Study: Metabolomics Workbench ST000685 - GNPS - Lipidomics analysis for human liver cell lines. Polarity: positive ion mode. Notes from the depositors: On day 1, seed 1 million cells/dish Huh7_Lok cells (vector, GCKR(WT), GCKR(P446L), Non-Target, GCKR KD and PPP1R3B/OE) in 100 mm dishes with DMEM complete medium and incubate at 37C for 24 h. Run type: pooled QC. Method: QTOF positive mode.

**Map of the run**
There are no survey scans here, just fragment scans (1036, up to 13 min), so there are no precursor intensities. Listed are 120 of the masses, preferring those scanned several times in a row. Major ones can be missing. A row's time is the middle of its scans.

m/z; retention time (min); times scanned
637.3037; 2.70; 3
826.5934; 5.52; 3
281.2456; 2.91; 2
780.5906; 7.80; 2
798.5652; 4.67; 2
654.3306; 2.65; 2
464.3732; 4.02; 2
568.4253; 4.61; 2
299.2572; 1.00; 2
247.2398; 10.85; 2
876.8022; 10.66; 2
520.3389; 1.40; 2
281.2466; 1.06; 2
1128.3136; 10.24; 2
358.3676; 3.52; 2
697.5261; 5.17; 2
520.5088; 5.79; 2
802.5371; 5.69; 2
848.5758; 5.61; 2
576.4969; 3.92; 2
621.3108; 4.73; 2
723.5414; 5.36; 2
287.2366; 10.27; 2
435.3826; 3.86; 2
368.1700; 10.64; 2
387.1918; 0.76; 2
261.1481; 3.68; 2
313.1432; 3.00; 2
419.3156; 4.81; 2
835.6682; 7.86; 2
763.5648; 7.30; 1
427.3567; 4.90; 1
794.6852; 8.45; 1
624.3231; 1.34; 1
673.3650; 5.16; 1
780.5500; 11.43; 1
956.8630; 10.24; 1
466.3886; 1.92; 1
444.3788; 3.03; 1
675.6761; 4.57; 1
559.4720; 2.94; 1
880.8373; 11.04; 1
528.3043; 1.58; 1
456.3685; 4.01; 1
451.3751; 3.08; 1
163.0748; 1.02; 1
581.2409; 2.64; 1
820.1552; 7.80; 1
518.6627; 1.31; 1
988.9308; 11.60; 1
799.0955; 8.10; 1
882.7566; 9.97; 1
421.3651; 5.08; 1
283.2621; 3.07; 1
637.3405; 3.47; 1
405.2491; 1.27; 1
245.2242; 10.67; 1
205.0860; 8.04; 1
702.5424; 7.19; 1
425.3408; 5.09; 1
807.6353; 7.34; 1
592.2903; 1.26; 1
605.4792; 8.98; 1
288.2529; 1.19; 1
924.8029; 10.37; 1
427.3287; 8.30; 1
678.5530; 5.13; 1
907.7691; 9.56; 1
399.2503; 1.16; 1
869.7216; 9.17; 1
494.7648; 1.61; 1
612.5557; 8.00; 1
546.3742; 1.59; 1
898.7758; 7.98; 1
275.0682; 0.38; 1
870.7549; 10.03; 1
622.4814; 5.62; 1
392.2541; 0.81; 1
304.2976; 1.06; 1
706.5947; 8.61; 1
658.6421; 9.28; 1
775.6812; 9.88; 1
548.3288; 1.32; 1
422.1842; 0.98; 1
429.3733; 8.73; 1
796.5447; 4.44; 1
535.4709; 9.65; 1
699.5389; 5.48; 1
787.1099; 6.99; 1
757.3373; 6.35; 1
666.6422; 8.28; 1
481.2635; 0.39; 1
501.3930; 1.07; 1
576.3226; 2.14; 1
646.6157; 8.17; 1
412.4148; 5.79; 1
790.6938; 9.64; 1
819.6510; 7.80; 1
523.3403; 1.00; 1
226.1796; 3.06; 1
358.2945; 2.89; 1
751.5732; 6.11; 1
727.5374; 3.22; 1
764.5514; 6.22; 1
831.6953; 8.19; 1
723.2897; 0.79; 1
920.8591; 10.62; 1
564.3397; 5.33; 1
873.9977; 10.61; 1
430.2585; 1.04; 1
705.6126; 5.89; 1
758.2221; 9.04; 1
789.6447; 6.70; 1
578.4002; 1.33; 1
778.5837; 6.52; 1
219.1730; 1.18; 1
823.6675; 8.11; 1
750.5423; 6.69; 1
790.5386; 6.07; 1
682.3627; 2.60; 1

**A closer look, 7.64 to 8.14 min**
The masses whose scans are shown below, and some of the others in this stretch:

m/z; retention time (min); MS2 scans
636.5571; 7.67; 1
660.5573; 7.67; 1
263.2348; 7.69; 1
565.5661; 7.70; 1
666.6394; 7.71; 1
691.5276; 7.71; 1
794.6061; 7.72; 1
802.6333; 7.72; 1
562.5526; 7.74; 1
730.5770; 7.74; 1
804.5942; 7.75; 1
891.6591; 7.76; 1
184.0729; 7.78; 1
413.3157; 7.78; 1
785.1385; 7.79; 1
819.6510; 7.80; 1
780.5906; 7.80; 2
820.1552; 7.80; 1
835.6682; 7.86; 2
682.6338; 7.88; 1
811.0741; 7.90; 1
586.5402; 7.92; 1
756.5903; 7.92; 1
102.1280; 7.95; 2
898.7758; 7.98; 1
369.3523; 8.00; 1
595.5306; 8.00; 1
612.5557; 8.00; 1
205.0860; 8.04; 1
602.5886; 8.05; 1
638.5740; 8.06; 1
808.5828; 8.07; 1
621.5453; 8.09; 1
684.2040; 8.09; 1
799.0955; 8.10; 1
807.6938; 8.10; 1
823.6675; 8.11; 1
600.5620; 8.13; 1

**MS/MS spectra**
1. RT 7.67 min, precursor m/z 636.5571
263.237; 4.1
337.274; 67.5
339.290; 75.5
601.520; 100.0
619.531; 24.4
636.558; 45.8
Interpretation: Lipid: DG 18:1_18:2 (C39H70O5, [M+NH4]+). Chain lengths come from the fragments; sn-positions and double-bond positions are open.
Annotated peaks:
m/z 263.237 C18H31O+
m/z 337.274 C21H37O3+
m/z 339.290 C21H39O3+
m/z 601.520 C39H69O4+ (H2O + NH3 lost)
m/z 619.531 C39H71O5+ (NH3 lost)
m/z 636.558 precursor

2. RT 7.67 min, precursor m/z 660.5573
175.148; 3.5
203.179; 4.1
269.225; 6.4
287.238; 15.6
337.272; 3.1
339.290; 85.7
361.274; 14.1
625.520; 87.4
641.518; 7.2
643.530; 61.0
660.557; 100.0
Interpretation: Level 3: DG 18:1_20:4 | C41H70O5 | [M+NH4]+. Double-bond positions are not determined.
Annotated peaks:
m/z 203.179 C15H23+
m/z 269.225 C20H29+
m/z 287.238 C20H31O+
m/z 339.290 C21H39O3+
m/z 361.274 C23H37O3+
m/z 625.520 C41H69O4+ (H2O + NH3 lost)
m/z 643.530 C41H71O5+ (NH3 lost)
m/z 660.557 precursor

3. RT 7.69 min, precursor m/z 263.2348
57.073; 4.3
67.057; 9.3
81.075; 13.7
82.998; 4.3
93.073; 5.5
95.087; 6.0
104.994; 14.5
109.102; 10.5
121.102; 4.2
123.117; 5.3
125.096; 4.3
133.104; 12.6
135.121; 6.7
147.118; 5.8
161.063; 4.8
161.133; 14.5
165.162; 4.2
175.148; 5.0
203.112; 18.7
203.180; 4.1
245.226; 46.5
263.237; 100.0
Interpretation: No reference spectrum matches. No confident formula. Low-mass fragments fit 123.117 C9H15+.

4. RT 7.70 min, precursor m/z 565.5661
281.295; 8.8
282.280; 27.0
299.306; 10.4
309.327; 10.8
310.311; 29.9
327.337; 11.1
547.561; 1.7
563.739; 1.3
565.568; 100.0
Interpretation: Tentatively N-[2-(hexadecanoylamino)ethyl]octadecanamide, CCCCCCCCCCCCCCCCCC(=O)NCCNC(=O)CCCCCCCCCCCCCCC or a related isomer (C36H72N2O2, [M+H]+).
Annotated peaks:
m/z 281.295 C18H37N2+
m/z 282.280 C18H36NO+
m/z 299.306 C18H39N2O+
m/z 309.327 C20H41N2+
m/z 310.311 C20H40NO+
m/z 327.337 C20H43N2O+
m/z 565.568 precursor

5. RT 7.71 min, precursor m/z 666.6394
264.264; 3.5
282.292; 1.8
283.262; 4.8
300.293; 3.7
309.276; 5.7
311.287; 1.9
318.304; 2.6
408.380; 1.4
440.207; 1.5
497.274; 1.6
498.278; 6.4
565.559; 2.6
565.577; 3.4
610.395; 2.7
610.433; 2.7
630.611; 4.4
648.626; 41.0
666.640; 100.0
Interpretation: Likely formula C42H83NO4 ([M+H]+, ion C42H84NO4+).
Annotated peaks:
m/z 283.262 C18H35O2+
m/z 309.276 C20H37O2+
m/z 648.626 C42H82NO3+ (H2O lost)
m/z 666.640 precursor

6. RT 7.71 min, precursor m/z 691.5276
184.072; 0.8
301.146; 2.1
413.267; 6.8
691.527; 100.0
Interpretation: Best ion formula, uncertain: C43H72NaO5+.
Annotated peaks:
m/z 691.527 precursor

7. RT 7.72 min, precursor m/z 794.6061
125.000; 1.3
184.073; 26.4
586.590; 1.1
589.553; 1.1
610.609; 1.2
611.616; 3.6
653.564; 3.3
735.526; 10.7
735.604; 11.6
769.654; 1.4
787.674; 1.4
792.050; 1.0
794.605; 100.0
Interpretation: Lipid PC O-38:5 (C46H84NO7P, [M+H]+); chains and positions are not fixed.
Annotated peaks:
m/z 125.000 C2H6O4P+
m/z 184.073 C5H15NO4P+
m/z 586.590 C40H76NO+
m/z 589.553 C39H73O3+
m/z 610.609 C39H80NO3+
m/z 653.564 C40H78O4P+
m/z 735.604 C45H84O5P+ (CHNO2 lost)
m/z 794.605 precursor

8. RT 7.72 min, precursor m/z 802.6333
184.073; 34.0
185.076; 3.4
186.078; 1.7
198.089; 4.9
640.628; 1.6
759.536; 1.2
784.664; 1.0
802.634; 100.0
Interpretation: Lipid: PC 37:1 (C45H88NO8P, [M+H]+).
Annotated peaks:
m/z 184.073 C5H15NO4P+
m/z 198.089 C6H17NO4P+
m/z 802.634 precursor

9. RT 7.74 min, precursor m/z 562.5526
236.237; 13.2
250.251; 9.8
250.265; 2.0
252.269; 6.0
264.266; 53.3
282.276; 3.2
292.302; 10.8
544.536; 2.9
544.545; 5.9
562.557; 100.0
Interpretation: The fragments point to ceramide: Cer 18:1;O2/19:0, C37H73NO3, [M+H-H2O]+. Double-bond positions are not determined.
Annotated peaks:
m/z 236.237 C16H30N+
m/z 250.251 C17H32N+
m/z 252.269 C17H34N+
m/z 544.545 C37H70NO+ (H2O lost)
m/z 562.557 precursor

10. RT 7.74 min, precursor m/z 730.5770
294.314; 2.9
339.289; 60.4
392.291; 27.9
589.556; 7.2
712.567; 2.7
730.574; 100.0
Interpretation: Tentatively the lipid PE O-36:2 (C41H80NO7P, [M+H]+).
Annotated peaks:
m/z 294.314 C20H40N+
m/z 339.289 C21H39O3+
m/z 392.291 C20H43NO4P+
m/z 589.556 C39H73O3+
m/z 730.574 precursor

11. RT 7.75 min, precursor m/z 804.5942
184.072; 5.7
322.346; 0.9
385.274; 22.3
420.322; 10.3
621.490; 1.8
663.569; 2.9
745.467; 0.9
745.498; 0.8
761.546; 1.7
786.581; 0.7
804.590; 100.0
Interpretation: The ion is C47H83NO7P+. Class: Glycerophospholipids.
Annotated peaks:
m/z 184.072 C5H15NO4P+
m/z 322.346 C22H44N+
m/z 385.274 C25H37O3+
m/z 420.322 C22H47NO4P+
m/z 663.569 C45H75O3+
m/z 761.546 C45H78O7P+ (C2H5N lost)
m/z 804.590 precursor

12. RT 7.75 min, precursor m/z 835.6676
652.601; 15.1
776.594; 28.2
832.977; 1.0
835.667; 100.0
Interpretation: Probably SM 44:5;O2, C49H92N2O6P, as [M]+.
Annotated peaks:
m/z 652.601 C44H78NO2+
m/z 776.594 C46H83NO6P+ (C3H9N lost)
m/z 835.667 precursor

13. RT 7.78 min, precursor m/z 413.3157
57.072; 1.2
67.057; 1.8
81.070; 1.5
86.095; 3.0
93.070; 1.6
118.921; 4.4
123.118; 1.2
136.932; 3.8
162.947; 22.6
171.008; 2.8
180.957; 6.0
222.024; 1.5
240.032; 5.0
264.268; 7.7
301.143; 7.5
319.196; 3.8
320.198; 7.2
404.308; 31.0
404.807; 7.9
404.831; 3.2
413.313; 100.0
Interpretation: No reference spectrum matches. No confident formula. Low-mass fragments fit 93.070 C7H9+, 86.095 C5H12N+.

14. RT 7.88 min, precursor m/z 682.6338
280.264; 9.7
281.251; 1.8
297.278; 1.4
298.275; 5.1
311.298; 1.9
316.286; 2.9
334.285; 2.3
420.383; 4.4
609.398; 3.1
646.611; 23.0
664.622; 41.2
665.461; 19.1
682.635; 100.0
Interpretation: Likely formula C42H83NO5 ([M+H]+, ion C42H84NO5+).
Annotated peaks:
m/z 280.264 C18H34NO+
m/z 298.275 C18H36NO2+
m/z 316.286 C18H38NO3+
m/z 646.611 C42H80NO3+ (2 H2O lost)
m/z 664.622 C42H82NO4+ (H2O lost)
m/z 682.635 precursor

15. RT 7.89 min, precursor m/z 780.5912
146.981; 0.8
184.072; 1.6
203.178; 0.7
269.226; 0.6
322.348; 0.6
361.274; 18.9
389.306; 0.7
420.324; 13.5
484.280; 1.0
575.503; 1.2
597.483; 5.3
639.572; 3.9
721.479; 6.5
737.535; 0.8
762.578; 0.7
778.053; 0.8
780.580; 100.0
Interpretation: The ion is C45H83NO7P+.
Annotated peaks:
m/z 184.072 C5H15NO4P+
m/z 361.274 C23H37O3+
m/z 484.280 C25H43NO6P+
m/z 575.503 C37H67O4+
m/z 639.572 C43H75O3+
m/z 780.580 precursor

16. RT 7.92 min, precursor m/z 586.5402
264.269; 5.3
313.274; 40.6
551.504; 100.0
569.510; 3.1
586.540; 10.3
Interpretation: Level 3: DG 16:0_16:0 | C35H68O5 | [M+NH4]+. Branching and the place of the chain on the backbone are not determined.
Annotated peaks:
m/z 264.269 C18H34N+
m/z 313.274 C19H37O3+
m/z 551.504 C35H67O4+ (H2O + NH3 lost)
m/z 586.540 precursor

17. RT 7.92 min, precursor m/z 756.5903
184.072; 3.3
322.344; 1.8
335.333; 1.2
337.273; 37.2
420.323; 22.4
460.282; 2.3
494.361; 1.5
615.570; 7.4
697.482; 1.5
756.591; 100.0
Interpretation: The ion is C43H83NO7P+.
Annotated peaks:
m/z 184.072 C5H15NO4P+
m/z 322.344 C22H44N+
m/z 337.273 C21H37O3+
m/z 420.323 C22H47NO4P+
m/z 460.282 C23H43NO6P+
m/z 494.361 C25H53NO6P+
m/z 615.570 C41H75O3+
m/z 756.591 precursor

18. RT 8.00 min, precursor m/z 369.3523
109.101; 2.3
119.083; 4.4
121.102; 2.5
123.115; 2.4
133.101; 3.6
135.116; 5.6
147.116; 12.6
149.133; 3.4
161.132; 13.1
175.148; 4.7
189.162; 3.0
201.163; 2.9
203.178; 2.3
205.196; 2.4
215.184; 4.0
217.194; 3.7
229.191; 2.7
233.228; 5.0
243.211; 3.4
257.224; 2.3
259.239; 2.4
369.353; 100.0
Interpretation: The ion is C27H45+.
Annotated peaks:
m/z 109.101 C8H13+
m/z 121.102 C9H13+
m/z 133.101 C10H13+
m/z 135.116 C10H15+
m/z 147.116 C11H15+
m/z 161.132 C12H17+
m/z 175.148 C13H19+
m/z 201.163 C15H21+
m/z 203.178 C15H23+
m/z 205.196 C15H25+
m/z 217.194 C16H25+
m/z 243.211 C18H27+
m/z 369.353 precursor

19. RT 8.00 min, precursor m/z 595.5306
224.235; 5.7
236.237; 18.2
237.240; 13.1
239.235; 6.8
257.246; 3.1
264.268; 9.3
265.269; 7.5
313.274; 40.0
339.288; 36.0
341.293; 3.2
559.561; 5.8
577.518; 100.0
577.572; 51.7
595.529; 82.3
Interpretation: Likely formula C37H70O5 ([M+H]+, ion C37H71O5+). Class: Glycerolipids.
Annotated peaks:
m/z 239.235 C16H31O+
m/z 313.274 C19H37O3+
m/z 339.288 C21H39O3+
m/z 577.518 C37H69O4+ (H2O lost)
m/z 595.529 precursor

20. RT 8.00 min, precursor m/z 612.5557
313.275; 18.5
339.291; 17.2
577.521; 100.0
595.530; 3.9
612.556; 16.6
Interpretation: Appears at about the same time as scan 19, and together they fit one molecule, C37H70O5, as [M+H]+ there and [M+NH4]+ here. So this ion is probably C37H74NO5+.
Annotated peaks:
m/z 313.275 C19H37O3+
m/z 339.291 C21H39O3+
m/z 577.521 C37H69O4+ (H2O + NH3 lost)
m/z 612.556 precursor

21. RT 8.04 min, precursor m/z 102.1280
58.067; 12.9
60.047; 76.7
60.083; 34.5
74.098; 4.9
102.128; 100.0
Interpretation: Best ion formula, uncertain: C6H16N+. Much of the strong signal is not assigned to this ion.

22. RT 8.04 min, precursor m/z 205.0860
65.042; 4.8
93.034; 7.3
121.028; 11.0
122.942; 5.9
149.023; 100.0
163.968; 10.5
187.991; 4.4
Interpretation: Likely Monobutyl phthalate, CCCCOC(=O)c1ccccc1C(=O)O or a close isomer (C12H14O4, [M+H-H2O]+).
Possible structures for C12H14O4 [M+H-H2O]+ (probability):
Monobutyl phthalate, CCCCOC(=O)c1ccccc1C(=O)O, p=39%
something else, p=61%
Annotated peaks:
m/z 121.028 C7H5O2+ (C5H8O lost)
m/z 149.023 C8H5O3+ (C4H8 lost)

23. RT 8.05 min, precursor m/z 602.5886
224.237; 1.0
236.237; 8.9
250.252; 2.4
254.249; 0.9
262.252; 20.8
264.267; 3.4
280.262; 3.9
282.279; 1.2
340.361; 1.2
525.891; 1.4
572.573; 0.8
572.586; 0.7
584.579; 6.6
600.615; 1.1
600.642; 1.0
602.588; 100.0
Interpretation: The ion is C40H76NO2+. A better scan would help confirm this.
Annotated peaks:
m/z 224.237 C15H30N+
m/z 236.237 C16H30N+
m/z 250.252 C17H32N+
m/z 254.249 C16H32NO+
m/z 262.252 C18H32N+
m/z 264.267 C18H34N+
m/z 280.262 C18H34NO+
m/z 282.279 C18H36NO+
m/z 572.573 C39H74NO+ (CH2O lost)
m/z 584.579 C40H74NO+ (H2O lost)
m/z 602.588 precursor

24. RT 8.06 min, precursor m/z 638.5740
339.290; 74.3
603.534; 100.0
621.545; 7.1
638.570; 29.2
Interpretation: Fragments are those of a diacylglycerol. Mass fits DG 18:1_18:1, C39H72O5, as [M+NH4]+. Double-bond positions are not determined.
Annotated peaks:
m/z 339.290 C21H39O3+
m/z 603.534 C39H71O4+ (H2O + NH3 lost)
m/z 621.545 C39H73O5+ (NH3 lost)
m/z 638.570 precursor

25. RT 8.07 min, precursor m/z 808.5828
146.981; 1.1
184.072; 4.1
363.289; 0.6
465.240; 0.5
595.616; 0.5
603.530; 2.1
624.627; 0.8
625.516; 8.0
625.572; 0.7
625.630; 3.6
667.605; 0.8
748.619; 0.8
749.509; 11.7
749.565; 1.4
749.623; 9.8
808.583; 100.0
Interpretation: Tentatively the lipid PC 36:2 (C44H84NO8P, [M+Na]+).
Annotated peaks:
m/z 146.981 C2H5NaO4P+
m/z 363.289 C23H39O3+
m/z 624.627 C40H82NO3+
m/z 625.572 C39H77O5+
m/z 749.509 C41H75NaO8P+ (C3H9N lost)
m/z 808.583 precursor

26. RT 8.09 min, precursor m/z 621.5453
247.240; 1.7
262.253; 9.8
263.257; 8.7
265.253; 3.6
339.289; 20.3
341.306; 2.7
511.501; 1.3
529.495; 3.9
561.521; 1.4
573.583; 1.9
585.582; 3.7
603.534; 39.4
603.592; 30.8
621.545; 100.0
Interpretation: Elutes with scan 24, and together they fit one molecule, C39H72O5, as [M+NH4]+ there and [M+H]+ here. The ion is then C39H73O5+.
Annotated peaks:
m/z 247.240 C18H31+
m/z 265.253 C18H33O+
m/z 339.289 C21H39O3+
m/z 341.306 C21H41O3+
m/z 529.495 C36H65O2+ (C3H8O3 lost)
m/z 603.534 C39H71O4+ (H2O lost)
m/z 621.545 precursor

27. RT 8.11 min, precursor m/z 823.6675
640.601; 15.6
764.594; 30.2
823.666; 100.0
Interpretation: Lipid SM 41:1;O2 (C46H93N2O6P, [M+Na]+); chains and positions are not fixed.
Annotated peaks:
m/z 764.594 C43H84NNaO6P+ (C3H9N lost)
m/z 823.666 precursor

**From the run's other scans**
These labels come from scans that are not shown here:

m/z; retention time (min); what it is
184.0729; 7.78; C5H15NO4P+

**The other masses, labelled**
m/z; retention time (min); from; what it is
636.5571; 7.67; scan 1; DG 18:1_18:2, C39H70O5 [M+NH4]+
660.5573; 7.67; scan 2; DG 18:1_20:4, C41H70O5 [M+NH4]+
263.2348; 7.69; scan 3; unlabelled
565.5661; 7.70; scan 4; tentatively N-[2-(hexadecanoylamino)ethyl]octadecanamide or an isomer, C36H72N2O2 [M+H]+, usually a lab contaminant
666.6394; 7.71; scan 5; probably C42H83NO4 [M+H]+
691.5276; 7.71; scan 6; tentatively C43H72NaO5+
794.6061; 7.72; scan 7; PC O-38:5, C46H84NO7P [M+H]+
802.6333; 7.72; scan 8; PC 37:1, C45H88NO8P [M+H]+
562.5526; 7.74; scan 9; Cer 18:1;O2/19:0, C37H73NO3 [M+H-H2O]+
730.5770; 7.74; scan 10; tentatively PE O-36:2, C41H80NO7P [M+H]+
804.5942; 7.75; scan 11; C47H83NO7P+
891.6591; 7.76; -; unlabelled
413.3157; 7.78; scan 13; unlabelled
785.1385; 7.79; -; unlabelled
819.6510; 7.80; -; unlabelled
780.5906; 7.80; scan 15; C45H83NO7P+
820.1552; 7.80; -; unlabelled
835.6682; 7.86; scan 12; likely SM 44:5;O2, C49H92N2O6P [M]+
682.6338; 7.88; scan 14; probably C42H83NO5 [M+H]+
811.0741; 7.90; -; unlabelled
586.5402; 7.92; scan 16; DG 16:0_16:0, C35H68O5 [M+NH4]+
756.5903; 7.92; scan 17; C43H83NO7P+
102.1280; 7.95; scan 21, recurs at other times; tentatively C6H16N+ (the spectrum may be mixed) (perhaps background, or a peak's tail)
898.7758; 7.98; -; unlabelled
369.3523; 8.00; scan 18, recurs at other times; C27H45+ (perhaps background, or a peak's tail)
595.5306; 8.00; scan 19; probably C37H70O5 [M+H]+
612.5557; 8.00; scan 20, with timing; probably [M+NH4]+ of the molecule that gives 595.5306 (C37H70O5)
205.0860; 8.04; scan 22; likely Monobutyl phthalate or an isomer, C12H14O4 [M+H-H2O]+, usually a lab contaminant
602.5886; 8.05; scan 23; probably C40H76NO2+
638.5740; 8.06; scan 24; DG 18:1_18:1, C39H72O5 [M+NH4]+
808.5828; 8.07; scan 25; tentatively PC 36:2, C44H84NO8P [M+Na]+
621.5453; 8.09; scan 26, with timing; probably [M+H]+ of the molecule that gives 638.5740 (DG 18:1_18:1)
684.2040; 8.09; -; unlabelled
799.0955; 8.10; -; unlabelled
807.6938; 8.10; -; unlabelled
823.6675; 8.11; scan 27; SM 41:1;O2, C46H93N2O6P [M+Na]+
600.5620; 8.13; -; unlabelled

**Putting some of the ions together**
- At 8.00 min, 2 masses probably come from one molecule, C37H70O5: 595.5306 [M+H]+ and 612.5557 [M+NH4]+.
- At 8.06 min, 2 masses probably come from one molecule, DG 18:1_18:1 (C39H72O5): 638.5740 [M+NH4]+ and 621.5453 [M+H]+.